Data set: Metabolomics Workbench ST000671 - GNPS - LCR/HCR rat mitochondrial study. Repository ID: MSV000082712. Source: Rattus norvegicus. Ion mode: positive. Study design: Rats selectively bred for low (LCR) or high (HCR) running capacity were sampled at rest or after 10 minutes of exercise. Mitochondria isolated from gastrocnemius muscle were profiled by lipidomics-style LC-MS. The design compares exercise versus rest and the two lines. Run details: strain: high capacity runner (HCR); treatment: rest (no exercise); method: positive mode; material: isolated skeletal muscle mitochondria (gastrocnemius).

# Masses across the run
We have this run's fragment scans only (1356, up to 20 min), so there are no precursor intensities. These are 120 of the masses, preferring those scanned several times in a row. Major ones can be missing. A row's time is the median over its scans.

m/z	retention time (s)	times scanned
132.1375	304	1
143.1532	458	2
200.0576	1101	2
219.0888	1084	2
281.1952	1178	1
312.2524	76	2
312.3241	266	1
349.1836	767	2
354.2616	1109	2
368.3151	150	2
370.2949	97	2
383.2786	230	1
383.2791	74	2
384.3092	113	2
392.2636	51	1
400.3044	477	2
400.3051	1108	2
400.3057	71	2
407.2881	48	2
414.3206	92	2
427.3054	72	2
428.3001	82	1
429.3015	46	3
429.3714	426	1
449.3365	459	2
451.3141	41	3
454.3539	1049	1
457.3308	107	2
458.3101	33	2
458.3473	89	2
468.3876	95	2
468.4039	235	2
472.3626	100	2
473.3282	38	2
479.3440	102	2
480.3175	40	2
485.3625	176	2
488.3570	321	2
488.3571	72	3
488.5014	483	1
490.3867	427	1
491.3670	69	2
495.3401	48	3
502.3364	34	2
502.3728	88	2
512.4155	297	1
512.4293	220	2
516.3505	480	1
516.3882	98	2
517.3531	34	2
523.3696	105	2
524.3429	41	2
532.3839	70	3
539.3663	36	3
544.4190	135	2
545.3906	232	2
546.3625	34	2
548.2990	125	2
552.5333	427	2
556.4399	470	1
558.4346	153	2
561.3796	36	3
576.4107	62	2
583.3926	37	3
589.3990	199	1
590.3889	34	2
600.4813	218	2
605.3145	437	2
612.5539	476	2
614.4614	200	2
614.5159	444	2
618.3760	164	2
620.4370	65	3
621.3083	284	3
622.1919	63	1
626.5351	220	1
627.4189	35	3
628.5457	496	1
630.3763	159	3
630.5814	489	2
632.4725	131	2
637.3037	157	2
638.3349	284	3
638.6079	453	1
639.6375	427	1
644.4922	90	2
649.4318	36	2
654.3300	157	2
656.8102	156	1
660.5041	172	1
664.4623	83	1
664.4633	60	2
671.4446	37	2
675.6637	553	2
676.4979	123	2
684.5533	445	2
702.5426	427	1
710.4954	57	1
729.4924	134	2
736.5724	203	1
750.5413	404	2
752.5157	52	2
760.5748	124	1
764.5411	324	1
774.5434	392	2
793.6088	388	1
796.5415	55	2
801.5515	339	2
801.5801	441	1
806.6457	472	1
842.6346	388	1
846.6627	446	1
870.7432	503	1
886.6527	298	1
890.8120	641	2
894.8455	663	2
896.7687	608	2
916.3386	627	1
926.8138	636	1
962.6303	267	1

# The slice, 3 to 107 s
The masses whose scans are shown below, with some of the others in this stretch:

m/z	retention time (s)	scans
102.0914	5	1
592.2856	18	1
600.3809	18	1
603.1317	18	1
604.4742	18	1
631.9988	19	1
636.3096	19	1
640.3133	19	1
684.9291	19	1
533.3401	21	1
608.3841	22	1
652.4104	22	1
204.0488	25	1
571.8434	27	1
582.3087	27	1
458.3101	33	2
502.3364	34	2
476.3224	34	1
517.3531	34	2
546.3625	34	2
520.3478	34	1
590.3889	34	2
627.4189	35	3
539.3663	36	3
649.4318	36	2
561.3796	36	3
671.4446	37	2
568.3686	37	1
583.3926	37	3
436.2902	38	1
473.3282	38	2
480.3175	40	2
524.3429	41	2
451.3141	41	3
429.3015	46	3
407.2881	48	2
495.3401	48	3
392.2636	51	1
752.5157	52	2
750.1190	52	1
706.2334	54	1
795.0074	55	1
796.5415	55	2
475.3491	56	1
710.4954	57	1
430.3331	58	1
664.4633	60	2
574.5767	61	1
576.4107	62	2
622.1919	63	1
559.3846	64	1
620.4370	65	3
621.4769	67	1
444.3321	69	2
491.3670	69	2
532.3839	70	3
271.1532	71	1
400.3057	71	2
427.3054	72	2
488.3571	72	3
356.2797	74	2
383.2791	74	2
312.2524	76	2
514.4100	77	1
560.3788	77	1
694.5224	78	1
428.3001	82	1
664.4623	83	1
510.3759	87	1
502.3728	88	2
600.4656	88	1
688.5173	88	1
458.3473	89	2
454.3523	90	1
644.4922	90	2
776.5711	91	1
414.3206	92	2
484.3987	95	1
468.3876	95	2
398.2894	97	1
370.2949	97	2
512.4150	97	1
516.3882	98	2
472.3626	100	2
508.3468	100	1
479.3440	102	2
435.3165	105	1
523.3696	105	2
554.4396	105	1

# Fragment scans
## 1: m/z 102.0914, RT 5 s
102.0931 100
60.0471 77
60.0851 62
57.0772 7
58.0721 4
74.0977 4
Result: Tentative composition C5H12NO+.

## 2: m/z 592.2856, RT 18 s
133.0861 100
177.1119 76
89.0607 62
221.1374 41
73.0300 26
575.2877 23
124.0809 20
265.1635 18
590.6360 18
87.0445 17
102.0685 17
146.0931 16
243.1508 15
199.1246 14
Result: Fragments with one fitting formula: 133.0861 C6H13O3+, 87.0445 C4H7O2+. Formula: undetermined. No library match.

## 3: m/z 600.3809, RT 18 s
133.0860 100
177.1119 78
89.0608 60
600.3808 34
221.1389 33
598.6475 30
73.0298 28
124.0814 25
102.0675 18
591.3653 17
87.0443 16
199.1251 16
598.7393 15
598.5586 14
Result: Fragments with one fitting formula: 133.0860 C6H13O3+, 87.0443 C4H7O2+. Formula: undetermined. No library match.

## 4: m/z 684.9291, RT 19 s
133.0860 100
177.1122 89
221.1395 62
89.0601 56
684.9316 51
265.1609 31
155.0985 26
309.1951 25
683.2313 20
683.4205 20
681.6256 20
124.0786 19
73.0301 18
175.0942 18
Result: Fragments with one fitting formula: 133.0860 C6H13O3+, 89.0601 C4H9O2+. Formula: undetermined. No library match.

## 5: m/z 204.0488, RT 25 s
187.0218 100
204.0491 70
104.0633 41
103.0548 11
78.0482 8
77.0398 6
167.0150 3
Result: Neutral formula C8H10FNO2S ([M+H]+); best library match 4-(2-Aminoethyl)benzenesulfonyl fluoride, SMILES NCCc1ccc(S(=O)(=O)F)cc1. No standard was run, so an isomer is possible. Belongs to Benzenoids > Benzene and substituted derivatives.
Peak formulas, by exact mass:
- 204.0491 C8H11FNO2S+ (precursor)
- 187.0218 C8H8FO2S+ (NH3 lost)
- 77.0398 C3H6FO+ (C5H5NOS lost)

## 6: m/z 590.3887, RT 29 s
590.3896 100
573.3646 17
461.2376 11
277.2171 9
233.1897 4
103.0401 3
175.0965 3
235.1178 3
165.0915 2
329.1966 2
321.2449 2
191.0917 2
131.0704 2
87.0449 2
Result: C30H56NO10+; most likely C30H52O10 as [M+NH4]+. No structure assigned. Confidence 0.99.
Possible structures for C30H52O10 [M+NH4]+ (probability):
- CC(C)(C)CC(C)(C)c1ccc(OCCOCCOCCOCCOCCOCCOCCOCC(=O)O)cc1 (in silico) 0.21
- CCCCCCCCc1ccc(OCCOCCOCCOCCOCCOCCOCCOCC(=O)O)cc1 0.05
- none of these 0.74
Peak formulas, by exact mass:
- 590.3896 C30H56NO10+ (precursor)
- 573.3646 C30H53O10+ (NH3 lost)
- 461.2376 C22H37O10+ (C8H19N lost)
- 329.1966 C17H29O6+
- 321.2449 C23H31N+•
- 235.1178 C10H19O6+
- 233.1897 C16H25O+
- 191.0917 C8H15O5+
- 175.0965 C8H15O4+
- 165.0915 C10H13O2+
- 131.0704 C6H11O3+

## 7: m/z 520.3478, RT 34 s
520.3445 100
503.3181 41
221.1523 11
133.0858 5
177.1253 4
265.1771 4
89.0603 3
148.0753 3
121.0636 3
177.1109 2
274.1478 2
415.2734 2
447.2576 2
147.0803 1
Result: C26H50NO9+; most likely C26H46O9 as [M+NH4]+. No structure assigned. Confidence 0.91. Class: Benzene and substituted derivatives.
Possible structures for C26H46O9 [M+NH4]+ (probability):
- CC(C)(C)c1ccc(OCCOCCOCCOCCOCCOCCOCCOCCO)cc1 (in silico) 0.22
- none of these 0.78
Peak formulas, by exact mass:
- 520.3445 C26H50NO9+ (precursor)
- 503.3181 C26H47O9+ (NH3 lost)
- 447.2576 C22H39O9+ (C4H11N lost)
- 221.1523 C14H21O2+
- 177.1109 C8H17O4+
- 133.0858 C6H13O3+
- 121.0636 C8H9O+
- 89.0603 C4H9O2+

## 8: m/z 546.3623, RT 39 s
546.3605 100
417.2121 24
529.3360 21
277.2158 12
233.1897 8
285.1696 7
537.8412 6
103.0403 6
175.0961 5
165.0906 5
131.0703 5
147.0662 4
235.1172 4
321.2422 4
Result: C28H52NO9+; most likely C28H48O9 as [M+NH4]+. No structure assigned. Confidence 0.96.
Possible structures for C28H48O9 [M+NH4]+ (probability):
- CC(C)(C)CC(C)(C)c1ccc(OCCOCCOCCOCCOCCOCCOCC(=O)O)cc1 (in silico) 0.19
- CCCCCCCCc1ccc(OCCOCCOCCOCCOCCOCCOCC(=O)O)cc1 0.10
- none of these 0.71
Peak formulas, by exact mass:
- 546.3605 C28H52NO9+ (precursor)
- 529.3360 C28H49O9+ (NH3 lost)
- 417.2121 C20H33O9+ (C8H19N lost)
- 321.2422 C20H33O3+
- 285.1696 C15H25O5+
- 277.2158 C18H29O2+
- 235.1172 C10H19O6+
- 233.1897 C16H25O+
- 175.0961 C8H15O4+
- 165.0906 C10H13O2+
- 131.0703 C6H11O3+

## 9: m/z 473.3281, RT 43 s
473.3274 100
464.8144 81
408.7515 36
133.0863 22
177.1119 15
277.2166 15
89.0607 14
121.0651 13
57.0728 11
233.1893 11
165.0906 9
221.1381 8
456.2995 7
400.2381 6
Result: Fragments with one fitting formula: 133.0863 C6H13O3+, 121.0651 C8H9O+. Formula: undetermined. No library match.

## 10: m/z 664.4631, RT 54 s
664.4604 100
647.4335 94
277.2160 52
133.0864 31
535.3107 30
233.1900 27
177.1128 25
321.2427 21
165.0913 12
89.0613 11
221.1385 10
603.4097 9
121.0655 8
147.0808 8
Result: C34H66NO11+; most likely C34H62O11 as [M+NH4]+. No structure assigned. Confidence 0.92.
Possible structures for C34H62O11 [M+NH4]+ (probability):
- Oxtoxynol-10, CC(C)(C)CC(C)(C)c1ccc(OCCOCCOCCOCCOCCOCCOCCOCCOCCOCCO)cc1 0.47
- CCCCCCCCc1ccc(OCCOCCOCCOCCOCCOCCOCCOCCOCCOCCO)cc1 0.09
- CCCCCC(C)(C)c1ccc(OCCOCCOCCOCCOCCOCCOCCOCCOCCOCCO)cc1 0.03
- none of these 0.41
Peak formulas, by exact mass:
- 664.4604 C34H66NO11+ (precursor)
- 647.4335 C34H63O11+ (NH3 lost)
- 603.4097 C32H59O10+ (C2H7NO lost)
- 535.3107 C26H47O11+ (C8H19N lost)
- 321.2427 C20H33O3+
- 277.2160 C18H29O2+
- 233.1900 C16H25O+
- 221.1385 C10H21O5+
- 165.0913 C10H13O2+
- 147.0808 C10H11O+
- 133.0864 C6H13O3+

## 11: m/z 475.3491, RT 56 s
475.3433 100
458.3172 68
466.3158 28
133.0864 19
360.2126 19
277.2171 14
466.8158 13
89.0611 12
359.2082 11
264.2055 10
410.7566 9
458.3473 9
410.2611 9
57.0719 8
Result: Fragments with one fitting formula: 133.0864 C6H13O3+. Formula: undetermined. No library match.

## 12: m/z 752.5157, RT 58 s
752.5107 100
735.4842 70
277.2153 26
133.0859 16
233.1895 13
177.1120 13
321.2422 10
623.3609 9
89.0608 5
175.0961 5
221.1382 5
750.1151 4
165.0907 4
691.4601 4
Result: C38H74NO13+; most likely C38H70O13 as [M+NH4]+. No structure assigned. Confidence 0.96.
Possible structures for C38H70O13 [M+NH4]+ (probability):
- CC(C)(C)CC(C)(C)c1ccc(OCCOCCOCCOCCOCCOCCOCCOCCOCCOCCOCCOCCO)cc1 0.48
- CCCCCCCCc1ccc(OCCOCCOCCOCCOCCOCCOCCOCCOCCOCCOCCOCCO)cc1 0.07
- none of these 0.45
Peak formulas, by exact mass:
- 752.5107 C38H74NO13+ (precursor)
- 735.4842 C38H71O13+ (NH3 lost)
- 691.4601 C36H67O12+ (C2H7NO lost)
- 623.3609 C30H55O13+ (C8H19N lost)
- 321.2422 C20H33O3+
- 277.2153 C18H29O2+
- 233.1895 C16H25O+
- 221.1382 C10H21O5+
- 177.1120 C8H17O4+
- 175.0961 C8H15O4+
- 165.0907 C10H13O2+
- 133.0859 C6H13O3+

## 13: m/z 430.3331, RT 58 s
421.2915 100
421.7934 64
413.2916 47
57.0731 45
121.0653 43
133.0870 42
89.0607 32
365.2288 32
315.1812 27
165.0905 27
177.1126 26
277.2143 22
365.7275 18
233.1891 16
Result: Fragments with one fitting formula: 121.0653 C8H9O+. Formula: undetermined. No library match.

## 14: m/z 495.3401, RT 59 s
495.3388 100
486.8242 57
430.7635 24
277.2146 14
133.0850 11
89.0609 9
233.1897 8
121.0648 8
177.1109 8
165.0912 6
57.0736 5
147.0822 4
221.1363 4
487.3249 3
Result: Fragments with one fitting formula: 165.0912 C10H13O2+, 121.0648 C8H9O+. Formula: undetermined. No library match.

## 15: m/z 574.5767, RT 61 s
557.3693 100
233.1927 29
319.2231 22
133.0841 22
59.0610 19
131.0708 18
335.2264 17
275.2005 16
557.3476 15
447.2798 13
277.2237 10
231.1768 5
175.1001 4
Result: Fragments with one fitting formula: 131.0708 C6H11O3+, 59.0610 C2H7N2+. Formula: undetermined. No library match.

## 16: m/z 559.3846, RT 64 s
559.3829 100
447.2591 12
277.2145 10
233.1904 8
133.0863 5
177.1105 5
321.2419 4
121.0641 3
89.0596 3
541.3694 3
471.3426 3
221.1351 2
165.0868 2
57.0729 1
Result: [M+H]+ of C30H54O9; best candidate, uncertain: Anapoe-X-114, CC(C)(C)CC(C)(C)c1ccc(OCCOCCOCCOCCOCCOCCOCCOCCO)cc1. Confidence 0.65. Class: Benzene and substituted derivatives.
Possible structures for C30H54O9 [M+H]+ (probability):
- Anapoe-X-114, CC(C)(C)CC(C)(C)c1ccc(OCCOCCOCCOCCOCCOCCOCCOCCO)cc1 0.65
- none of these 0.35
Peak formulas, by exact mass:
- 559.3829 C30H55O9+ (precursor)
- 541.3694 C30H53O8+ (H2O lost)
- 447.2591 C22H39O9+ (C8H16 lost)
- 321.2419 C20H33O3+
- 277.2145 C18H29O2+
- 233.1904 C16H25O+
- 133.0863 C6H13O3+
- 121.0641 C8H9O+
- 89.0596 C4H9O2+

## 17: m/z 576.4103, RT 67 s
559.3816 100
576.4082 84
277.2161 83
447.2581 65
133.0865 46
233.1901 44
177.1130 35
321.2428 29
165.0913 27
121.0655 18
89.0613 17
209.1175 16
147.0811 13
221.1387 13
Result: Appears at about the same time as scan 16, and together they fit one molecule, C30H54O9, as [M+H]+ there and [M+NH4]+ here. The ion is then C30H58NO9+.
Possible structures for C30H54O9 [M+NH4]+ (probability):
- Anapoe-X-114, CC(C)(C)CC(C)(C)c1ccc(OCCOCCOCCOCCOCCOCCOCCOCCO)cc1 0.49
- none of these 0.51
Peak formulas, by exact mass:
- 576.4082 C30H58NO9+ (precursor)
- 559.3816 C30H55O9+ (NH3 lost)
- 447.2581 C22H39O9+ (C8H19N lost)
- 277.2161 C18H29O2+
- 233.1901 C16H25O+
- 221.1387 C10H21O5+
- 209.1175 C12H17O3+
- 165.0913 C10H13O2+
- 147.0811 C10H11O+
- 133.0865 C6H13O3+

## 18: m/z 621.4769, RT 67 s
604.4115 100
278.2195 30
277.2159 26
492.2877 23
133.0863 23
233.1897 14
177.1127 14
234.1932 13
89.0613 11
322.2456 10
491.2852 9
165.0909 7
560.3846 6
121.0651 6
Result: Fragments with one fitting formula: 133.0863 C6H13O3+, 121.0651 C8H9O+. Formula: undetermined. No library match.

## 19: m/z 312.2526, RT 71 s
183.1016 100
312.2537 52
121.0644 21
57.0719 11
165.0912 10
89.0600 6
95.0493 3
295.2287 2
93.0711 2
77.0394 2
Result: Composition C18H34NO3+; not identified further. Confidence 0.98.
Peak formulas, by exact mass:
- 312.2537 C18H34NO3+ (precursor)
- 183.1016 C10H15O3+ (C8H19N lost)
- 165.0912 C10H13O2+
- 121.0644 C8H9O+

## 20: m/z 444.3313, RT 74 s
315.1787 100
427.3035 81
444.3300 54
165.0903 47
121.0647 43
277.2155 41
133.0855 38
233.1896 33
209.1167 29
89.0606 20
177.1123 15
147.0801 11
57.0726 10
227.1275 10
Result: C24H46NO6+; most likely C24H42O6 as [M+NH4]+. No structure assigned. Confidence 0.95. Class: Benzene and substituted derivatives.
Possible structures for C24H42O6 [M+NH4]+ (probability):
- CC(C)(C)CC(C)(C)c1ccc(OCCOCCOCCOCCOCCO)cc1 0.57
- CCCCCC(C)(C)c1ccc(OCCOCCOCCOCCOCCO)cc1 0.05
- none of these 0.38
Peak formulas, by exact mass:
- 444.3300 C24H46NO6+ (precursor)
- 427.3035 C24H43O6+ (NH3 lost)
- 315.1787 C16H27O6+ (C8H19N lost)
- 233.1896 C16H25O+
- 227.1275 C12H19O4+
- 209.1167 C12H17O3+
- 165.0903 C10H13O2+
- 147.0801 C10H11O+
- 121.0647 C8H9O+

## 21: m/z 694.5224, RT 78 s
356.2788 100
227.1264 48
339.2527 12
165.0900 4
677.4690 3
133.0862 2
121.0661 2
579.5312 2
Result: [2M+NH4]+ of C20H34O4; best candidate, uncertain: CC(C)(C)CC(C)(C)c1ccc(OCCOCCOCCO)cc1. Another ion of the same compound would help confirm this. Confidence 0.56.
Peak formulas, by exact mass:
- 356.2788 C20H38NO4+
- 339.2527 C20H35O4+
- 227.1264 C12H19O4+
- 165.0900 C10H13O2+

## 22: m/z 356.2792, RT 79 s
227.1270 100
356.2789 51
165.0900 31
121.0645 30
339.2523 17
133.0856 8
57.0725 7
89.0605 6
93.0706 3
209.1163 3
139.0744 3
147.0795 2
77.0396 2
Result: Composition C20H38NO4+; not identified further. Confidence 1.00. Class: Benzene and substituted derivatives.
Peak formulas, by exact mass:
- 356.2789 C20H38NO4+ (precursor)
- 339.2523 C20H35O4+ (NH3 lost)
- 227.1270 C12H19O4+ (C8H19N lost)
- 165.0900 C10H13O2+
- 121.0645 C8H9O+

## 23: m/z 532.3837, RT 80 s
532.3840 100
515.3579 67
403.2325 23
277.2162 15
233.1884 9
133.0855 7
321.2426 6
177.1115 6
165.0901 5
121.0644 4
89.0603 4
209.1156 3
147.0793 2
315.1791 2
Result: C28H54NO8+; most likely C28H50O8 as [M+NH4]+. No structure assigned. Confidence 1.00. Class: Benzene and substituted derivatives.
Possible structures for C28H50O8 [M+NH4]+ (probability):
- CC(C)(C)CC(C)(C)c1ccc(OCCOCCOCCOCCOCCOCCOCCO)cc1 0.59
- CCCCCC(C)(C)c1ccc(OCCOCCOCCOCCOCCOCCOCCO)cc1 0.03
- none of these 0.38
Peak formulas, by exact mass:
- 532.3840 C28H54NO8+ (precursor)
- 515.3579 C28H51O8+ (NH3 lost)
- 403.2325 C20H35O8+ (C8H19N lost)
- 277.2162 C18H29O2+
- 233.1884 C16H25O+
- 209.1156 C12H17O3+
- 165.0901 C10H13O2+
- 121.0644 C8H9O+

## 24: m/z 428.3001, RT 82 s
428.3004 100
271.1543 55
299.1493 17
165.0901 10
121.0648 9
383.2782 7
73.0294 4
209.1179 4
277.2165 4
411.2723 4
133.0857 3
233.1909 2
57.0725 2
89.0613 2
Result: Composition C23H42NO6+; not identified further. Confidence 0.98. Class: Benzene and substituted derivatives.
Peak formulas, by exact mass:
- 428.3004 C23H42NO6+ (precursor)
- 411.2723 C23H39O6+ (NH3 lost)
- 383.2782 C22H39O5+ (CH3NO lost)
- 299.1493 C15H23O6+ (C8H19N lost)
- 277.2165 C18H29O2+ (C5H13NO4 lost)
- 271.1543 C14H23O5+ (C9H19NO lost)
- 165.0901 C10H13O2+
- 121.0648 C8H9O+

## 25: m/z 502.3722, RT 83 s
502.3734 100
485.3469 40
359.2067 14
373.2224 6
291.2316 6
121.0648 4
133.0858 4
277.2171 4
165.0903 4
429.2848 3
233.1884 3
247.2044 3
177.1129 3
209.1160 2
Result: C27H52NO7+; most likely C27H48O7 as [M+NH4]+. No structure assigned. Confidence 0.88. Class: Benzene and substituted derivatives.
Possible structures for C27H48O7 [M+NH4]+ (probability):
- CCCCCCC(C)(C)c1ccc(OCCOCCOCCOCCOCCOCCO)cc1 0.13
- CCCCCCCCCc1ccc(OCCOCCOCCOCCOCCOCCO)cc1 0.12
- none of these 0.75
Peak formulas, by exact mass:
- 502.3734 C27H52NO7+ (precursor)
- 485.3469 C27H49O7+ (NH3 lost)
- 429.2848 C23H41O7+ (C4H11N lost)
- 373.2224 C19H33O7+ (C8H19N lost)
- 359.2067 C18H31O7+ (C9H21N lost)
- 247.2044 C17H27O+
- 233.1884 C16H25O+
- 209.1160 C12H17O3+
- 165.0903 C10H13O2+
- 121.0648 C8H9O+

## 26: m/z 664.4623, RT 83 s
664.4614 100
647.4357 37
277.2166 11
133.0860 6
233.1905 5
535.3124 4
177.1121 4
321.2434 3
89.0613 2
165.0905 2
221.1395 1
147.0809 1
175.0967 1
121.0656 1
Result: C34H66NO11+; most likely C34H62O11 as [M+NH4]+. No structure assigned. Confidence 0.94. Class: Benzene and substituted derivatives.
Possible structures for C34H62O11 [M+NH4]+ (probability):
- Oxtoxynol-10, CC(C)(C)CC(C)(C)c1ccc(OCCOCCOCCOCCOCCOCCOCCOCCOCCOCCO)cc1 0.48
- none of these 0.52
Peak formulas, by exact mass:
- 664.4614 C34H66NO11+ (precursor)
- 647.4357 C34H63O11+ (NH3 lost)
- 535.3124 C26H47O11+ (C8H19N lost)
- 321.2434 C20H33O3+
- 277.2166 C18H29O2+
- 233.1905 C16H25O+
- 177.1121 C8H17O4+
- 165.0905 C10H13O2+
- 133.0860 C6H13O3+

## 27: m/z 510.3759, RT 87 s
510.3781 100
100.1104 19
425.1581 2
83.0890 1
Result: Tentative composition C30H48N5O2+. A better scan would help confirm this.

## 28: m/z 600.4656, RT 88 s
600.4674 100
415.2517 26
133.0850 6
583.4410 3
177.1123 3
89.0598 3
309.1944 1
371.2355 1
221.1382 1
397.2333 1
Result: Likely Polidocanol, CCCCCCCCCCCCOCCOCCOCCOCCOCCOCCOCCOCCOCCO or a close isomer (C30H62O10, [M+NH4]+). Confidence 0.85.
Peak formulas, by exact mass:
- 600.4674 C30H66NO10+ (precursor)
- 583.4410 C30H63O10+ (NH3 lost)
- 415.2517 C18H39O10+ (C12H27N lost)
- 177.1123 C8H17O4+
- 133.0850 C6H13O3+
- 89.0598 C4H9O2+

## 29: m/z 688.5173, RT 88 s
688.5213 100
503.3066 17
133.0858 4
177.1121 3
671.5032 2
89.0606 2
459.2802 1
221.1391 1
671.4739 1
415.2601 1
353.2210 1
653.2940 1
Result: C34H74NO12+; most likely C34H70O12 as [M+NH4]+. No structure assigned. Confidence 0.95. Class: Organooxygen compounds.
Possible structures for C34H70O12 [M+NH4]+ (probability):
- CCCCCCCCCCCCOCCOCCOCCOCCOCCOCCOCCOCCOCCOCCOCCO 0.15
- CCCCCCCCCCC(C)OCCOCCOCCOCCOCCOCCOCCOCCOCCOCCOCCO (in silico) 0.05
- none of these 0.80
Peak formulas, by exact mass:
- 688.5213 C34H74NO12+ (precursor)
- 503.3066 C22H47O12+ (C12H27N lost)
- 459.2802 C20H43O11+
- 177.1121 C8H17O4+
- 133.0858 C6H13O3+

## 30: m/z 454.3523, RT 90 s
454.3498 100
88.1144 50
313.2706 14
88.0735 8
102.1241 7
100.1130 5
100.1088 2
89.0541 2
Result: Composition C26H48NO5+; not identified further. Another ion of the same compound would help confirm this.

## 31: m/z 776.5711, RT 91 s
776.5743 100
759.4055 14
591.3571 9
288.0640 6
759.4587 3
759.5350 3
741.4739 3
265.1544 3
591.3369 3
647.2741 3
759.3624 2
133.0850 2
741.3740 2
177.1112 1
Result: Tentative composition C38H82NO14+. This spectrum alone may not be enough to confirm it.

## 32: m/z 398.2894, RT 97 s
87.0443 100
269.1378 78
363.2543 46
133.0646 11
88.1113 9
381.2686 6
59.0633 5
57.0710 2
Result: Fragments with one fitting formula: 88.1113 C5H14N+, 87.0443 C4H7O2+. Formula: undetermined. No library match.

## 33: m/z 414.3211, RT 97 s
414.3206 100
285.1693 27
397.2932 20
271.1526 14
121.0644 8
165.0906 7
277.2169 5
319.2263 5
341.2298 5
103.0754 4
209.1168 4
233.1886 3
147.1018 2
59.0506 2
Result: Composition C23H44NO5+; not identified further. Confidence 0.95. Class: Benzene and substituted derivatives.
Peak formulas, by exact mass:
- 414.3206 C23H44NO5+ (precursor)
- 397.2932 C23H41O5+ (NH3 lost)
- 341.2298 C19H33O5+ (C4H11N lost)
- 319.2263 C20H31O3+
- 285.1693 C15H25O5+ (C8H19N lost)
- 271.1526 C14H23O5+ (C9H21N lost)
- 209.1168 C12H17O3+
- 165.0906 C10H13O2+
- 147.1018 C7H15O3+
- 121.0644 C8H9O+
- 103.0754 C5H11O2+

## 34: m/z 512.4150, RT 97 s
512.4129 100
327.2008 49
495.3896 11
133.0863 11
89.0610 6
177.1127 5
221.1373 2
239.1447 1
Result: C26H58NO8+; most likely C26H54O8 as [M+NH4]+. No structure assigned. Confidence 0.97. Class: Organooxygen compounds.
Possible structures for C26H54O8 [M+NH4]+ (probability):
- Dodecylheptaglycol, CCCCCCCCCCCCOCCOCCOCCOCCOCCOCCOCCO 0.18
- CCCCCCCCCCC(C)OCCOCCOCCOCCOCCOCCOCCO (in silico) 0.07
- CCCCCCCC(CCCC)OCCOCCOCCOCCOCCOCCOCCO 0.06
- none of these 0.69
Peak formulas, by exact mass:
- 512.4129 C26H58NO8+ (precursor)
- 495.3896 C26H55O8+ (NH3 lost)
- 327.2008 C14H31O8+ (C12H27N lost)
- 177.1127 C8H17O4+
- 133.0863 C6H13O3+

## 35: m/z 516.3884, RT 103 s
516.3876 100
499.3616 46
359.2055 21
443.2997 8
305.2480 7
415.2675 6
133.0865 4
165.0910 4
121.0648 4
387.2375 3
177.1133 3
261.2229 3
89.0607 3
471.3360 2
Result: C28H54NO7+; most likely C28H50O7 as [M+NH4]+. No structure assigned. Confidence 0.94. Class: Benzene and substituted derivatives.
Possible structures for C28H50O7 [M+NH4]+ (probability):
- CCCCCCCCCCc1ccc(OCCOCCOCCOCCOCCOCCO)cc1 0.08
- CCCCCCCC(C)(C)c1ccc(OCCOCCOCCOCCOCCOCCO)cc1 (in silico) 0.03
- none of these 0.89
Peak formulas, by exact mass:
- 516.3876 C28H54NO7+ (precursor)
- 499.3616 C28H51O7+ (NH3 lost)
- 443.2997 C24H43O7+ (C4H11N lost)
- 415.2675 C22H39O7+ (C6H15N lost)
- 387.2375 C20H35O7+ (C8H19N lost)
- 359.2055 C18H31O7+ (C10H23N lost)
- 165.0910 C10H13O2+
- 121.0648 C8H9O+

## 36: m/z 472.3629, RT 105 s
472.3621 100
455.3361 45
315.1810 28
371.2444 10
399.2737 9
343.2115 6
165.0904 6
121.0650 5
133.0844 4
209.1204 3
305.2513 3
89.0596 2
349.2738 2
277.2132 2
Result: C26H50NO6+; most likely C26H46O6 as [M+NH4]+. No structure assigned. Confidence 0.94. Class: Benzene and substituted derivatives.
Peak formulas, by exact mass:
- 472.3621 C26H50NO6+ (precursor)
- 455.3361 C26H47O6+ (NH3 lost)
- 399.2737 C22H39O6+ (C4H11N lost)
- 343.2115 C18H31O6+ (C8H19N lost)
- 315.1810 C16H27O6+ (C10H23N lost)
- 165.0904 C10H13O2+
- 121.0650 C8H9O+

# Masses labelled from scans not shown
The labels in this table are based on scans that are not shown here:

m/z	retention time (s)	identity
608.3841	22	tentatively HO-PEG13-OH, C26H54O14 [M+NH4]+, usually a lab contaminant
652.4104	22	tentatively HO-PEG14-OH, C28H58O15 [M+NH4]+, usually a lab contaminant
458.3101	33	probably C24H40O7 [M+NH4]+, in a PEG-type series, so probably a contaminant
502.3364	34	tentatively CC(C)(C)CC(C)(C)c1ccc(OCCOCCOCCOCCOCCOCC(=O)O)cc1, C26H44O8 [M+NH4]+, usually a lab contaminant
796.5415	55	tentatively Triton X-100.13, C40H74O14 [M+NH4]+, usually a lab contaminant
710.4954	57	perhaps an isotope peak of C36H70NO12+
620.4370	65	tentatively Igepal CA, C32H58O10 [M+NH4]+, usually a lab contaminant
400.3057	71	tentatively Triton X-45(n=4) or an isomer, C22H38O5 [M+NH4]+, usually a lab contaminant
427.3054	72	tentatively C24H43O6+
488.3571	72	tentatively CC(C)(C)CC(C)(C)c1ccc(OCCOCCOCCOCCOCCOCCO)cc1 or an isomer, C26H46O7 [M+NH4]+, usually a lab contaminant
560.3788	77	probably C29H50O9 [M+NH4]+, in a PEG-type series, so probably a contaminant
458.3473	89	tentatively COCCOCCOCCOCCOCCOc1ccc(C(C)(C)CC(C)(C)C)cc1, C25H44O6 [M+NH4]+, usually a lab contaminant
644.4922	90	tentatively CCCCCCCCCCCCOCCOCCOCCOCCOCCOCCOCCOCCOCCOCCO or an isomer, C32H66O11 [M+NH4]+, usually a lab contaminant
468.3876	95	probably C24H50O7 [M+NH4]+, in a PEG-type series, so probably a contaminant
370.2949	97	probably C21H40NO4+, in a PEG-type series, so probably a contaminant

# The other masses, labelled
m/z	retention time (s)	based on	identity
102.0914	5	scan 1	tentatively C5H12NO+
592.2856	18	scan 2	unlabelled
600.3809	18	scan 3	unlabelled
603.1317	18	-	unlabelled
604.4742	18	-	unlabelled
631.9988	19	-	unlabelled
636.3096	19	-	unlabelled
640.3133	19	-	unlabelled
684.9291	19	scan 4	unlabelled
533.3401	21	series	likely an ethoxylated polymer, in a series 44.026 Da apart in neutral mass
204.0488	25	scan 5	putatively 4-(2-Aminoethyl)benzenesulfonyl fluoride, C8H10FNO2S [M+H]+, usually a lab contaminant
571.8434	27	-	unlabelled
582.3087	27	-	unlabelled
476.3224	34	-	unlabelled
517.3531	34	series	likely an ethoxylated polymer, in a series 44.026 Da apart in neutral mass
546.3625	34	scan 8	probably C28H48O9 [M+NH4]+, in a PEG-type series, so probably a contaminant
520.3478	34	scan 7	probably C26H46O9 [M+NH4]+
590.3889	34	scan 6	probably C30H52O10 [M+NH4]+, in a PEG-type series, so probably a contaminant
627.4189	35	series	likely an ethoxylated polymer, in a series 44.026 Da apart in neutral mass
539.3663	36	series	likely an ethoxylated polymer, in a series 44.026 Da apart in neutral mass
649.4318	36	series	likely an ethoxylated polymer, in a series 44.026 Da apart in neutral mass
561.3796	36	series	likely an ethoxylated polymer, in a series 44.026 Da apart in neutral mass
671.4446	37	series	likely an ethoxylated polymer, in a series 44.026 Da apart in neutral mass
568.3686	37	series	likely an ethoxylated polymer, in a series 44.026 Da apart in neutral mass
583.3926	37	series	likely an ethoxylated polymer, in a series 44.026 Da apart in neutral mass
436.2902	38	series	likely an ethoxylated polymer, in a series 44.026 Da apart in neutral mass
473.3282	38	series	likely an ethoxylated polymer, in a series 44.026 Da apart in neutral mass
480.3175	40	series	likely an ethoxylated polymer, in a series 44.026 Da apart in neutral mass
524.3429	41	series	likely an ethoxylated polymer, in a series 44.026 Da apart in neutral mass
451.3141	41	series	likely an ethoxylated polymer, in a series 44.026 Da apart in neutral mass
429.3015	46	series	likely an ethoxylated polymer, in a series 44.026 Da apart in neutral mass
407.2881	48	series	likely an ethoxylated polymer, in a series 44.026 Da apart in neutral mass
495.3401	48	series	likely an ethoxylated polymer, in a series 44.026 Da apart in neutral mass
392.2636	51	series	likely an ethoxylated polymer, in a series 44.026 Da apart in neutral mass
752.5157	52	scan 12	probably C38H70O13 [M+NH4]+
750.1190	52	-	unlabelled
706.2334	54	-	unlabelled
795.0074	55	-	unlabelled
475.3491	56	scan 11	unlabelled
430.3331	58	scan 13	unlabelled
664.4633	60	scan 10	probably C34H62O11 [M+NH4]+, in a PEG-type series, so probably a contaminant
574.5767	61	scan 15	unlabelled
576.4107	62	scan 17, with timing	probably [M+NH4]+ of the molecule that gives 559.3846 (tentatively Anapoe-X-114), usually a lab contaminant
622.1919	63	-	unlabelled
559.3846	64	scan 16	tentatively Anapoe-X-114, C30H54O9 [M+H]+, usually a lab contaminant
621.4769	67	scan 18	unlabelled
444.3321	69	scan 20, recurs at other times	probably C24H42O6 [M+NH4]+ (perhaps background, or a peak's tail)
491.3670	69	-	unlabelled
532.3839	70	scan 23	probably C28H50O8 [M+NH4]+, in a PEG-type series, so probably a contaminant
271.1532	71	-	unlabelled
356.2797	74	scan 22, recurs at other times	C20H38NO4+ (perhaps background, or a peak's tail)
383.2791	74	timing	probably [M+H]+ of the molecule that gives 400.3057 (tentatively Triton X-45(n=4) or an isomer), usually a lab contaminant
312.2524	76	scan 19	C18H34NO3+
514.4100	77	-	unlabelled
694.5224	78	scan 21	tentatively CC(C)(C)CC(C)(C)c1ccc(OCCOCCOCCO)cc1, C20H34O4 [2M+NH4]+, usually a lab contaminant
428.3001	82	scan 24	C23H42NO6+, in a PEG-type series, so probably a contaminant
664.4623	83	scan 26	probably C34H62O11 [M+NH4]+, in a PEG-type series, so probably a contaminant
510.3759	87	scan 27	tentatively C30H48N5O2+
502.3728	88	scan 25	probably C27H48O7 [M+NH4]+, in a PEG-type series, so probably a contaminant
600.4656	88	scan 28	likely Polidocanol or an isomer, C30H62O10 [M+NH4]+, usually a lab contaminant
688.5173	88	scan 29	probably C34H70O12 [M+NH4]+, in a PEG-type series, so probably a contaminant
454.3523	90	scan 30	probably C26H48NO5+
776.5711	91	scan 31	tentatively C38H82NO14+, in a PEG-type series, so probably a contaminant
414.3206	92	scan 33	C23H44NO5+, in a PEG-type series, so probably a contaminant
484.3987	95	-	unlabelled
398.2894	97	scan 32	unlabelled
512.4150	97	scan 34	probably C26H54O8 [M+NH4]+, in a PEG-type series, so probably a contaminant
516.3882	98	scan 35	probably C28H50O7 [M+NH4]+
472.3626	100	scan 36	probably C26H46O6 [M+NH4]+
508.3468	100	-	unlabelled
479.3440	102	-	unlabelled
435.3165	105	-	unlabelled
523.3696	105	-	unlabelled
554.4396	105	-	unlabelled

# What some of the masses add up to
- At 64 s, 2 masses probably come from one molecule, tentatively Anapoe-X-114 (C30H54O9), usually a lab contaminant: 559.3846 [M+H]+ and 576.4107 [M+NH4]+.
- At 71 s, 2 masses probably come from one molecule, tentatively Triton X-45(n=4) or an isomer (C22H38O5), usually a lab contaminant: 400.3057 [M+NH4]+ and 383.2791 [M+H]+.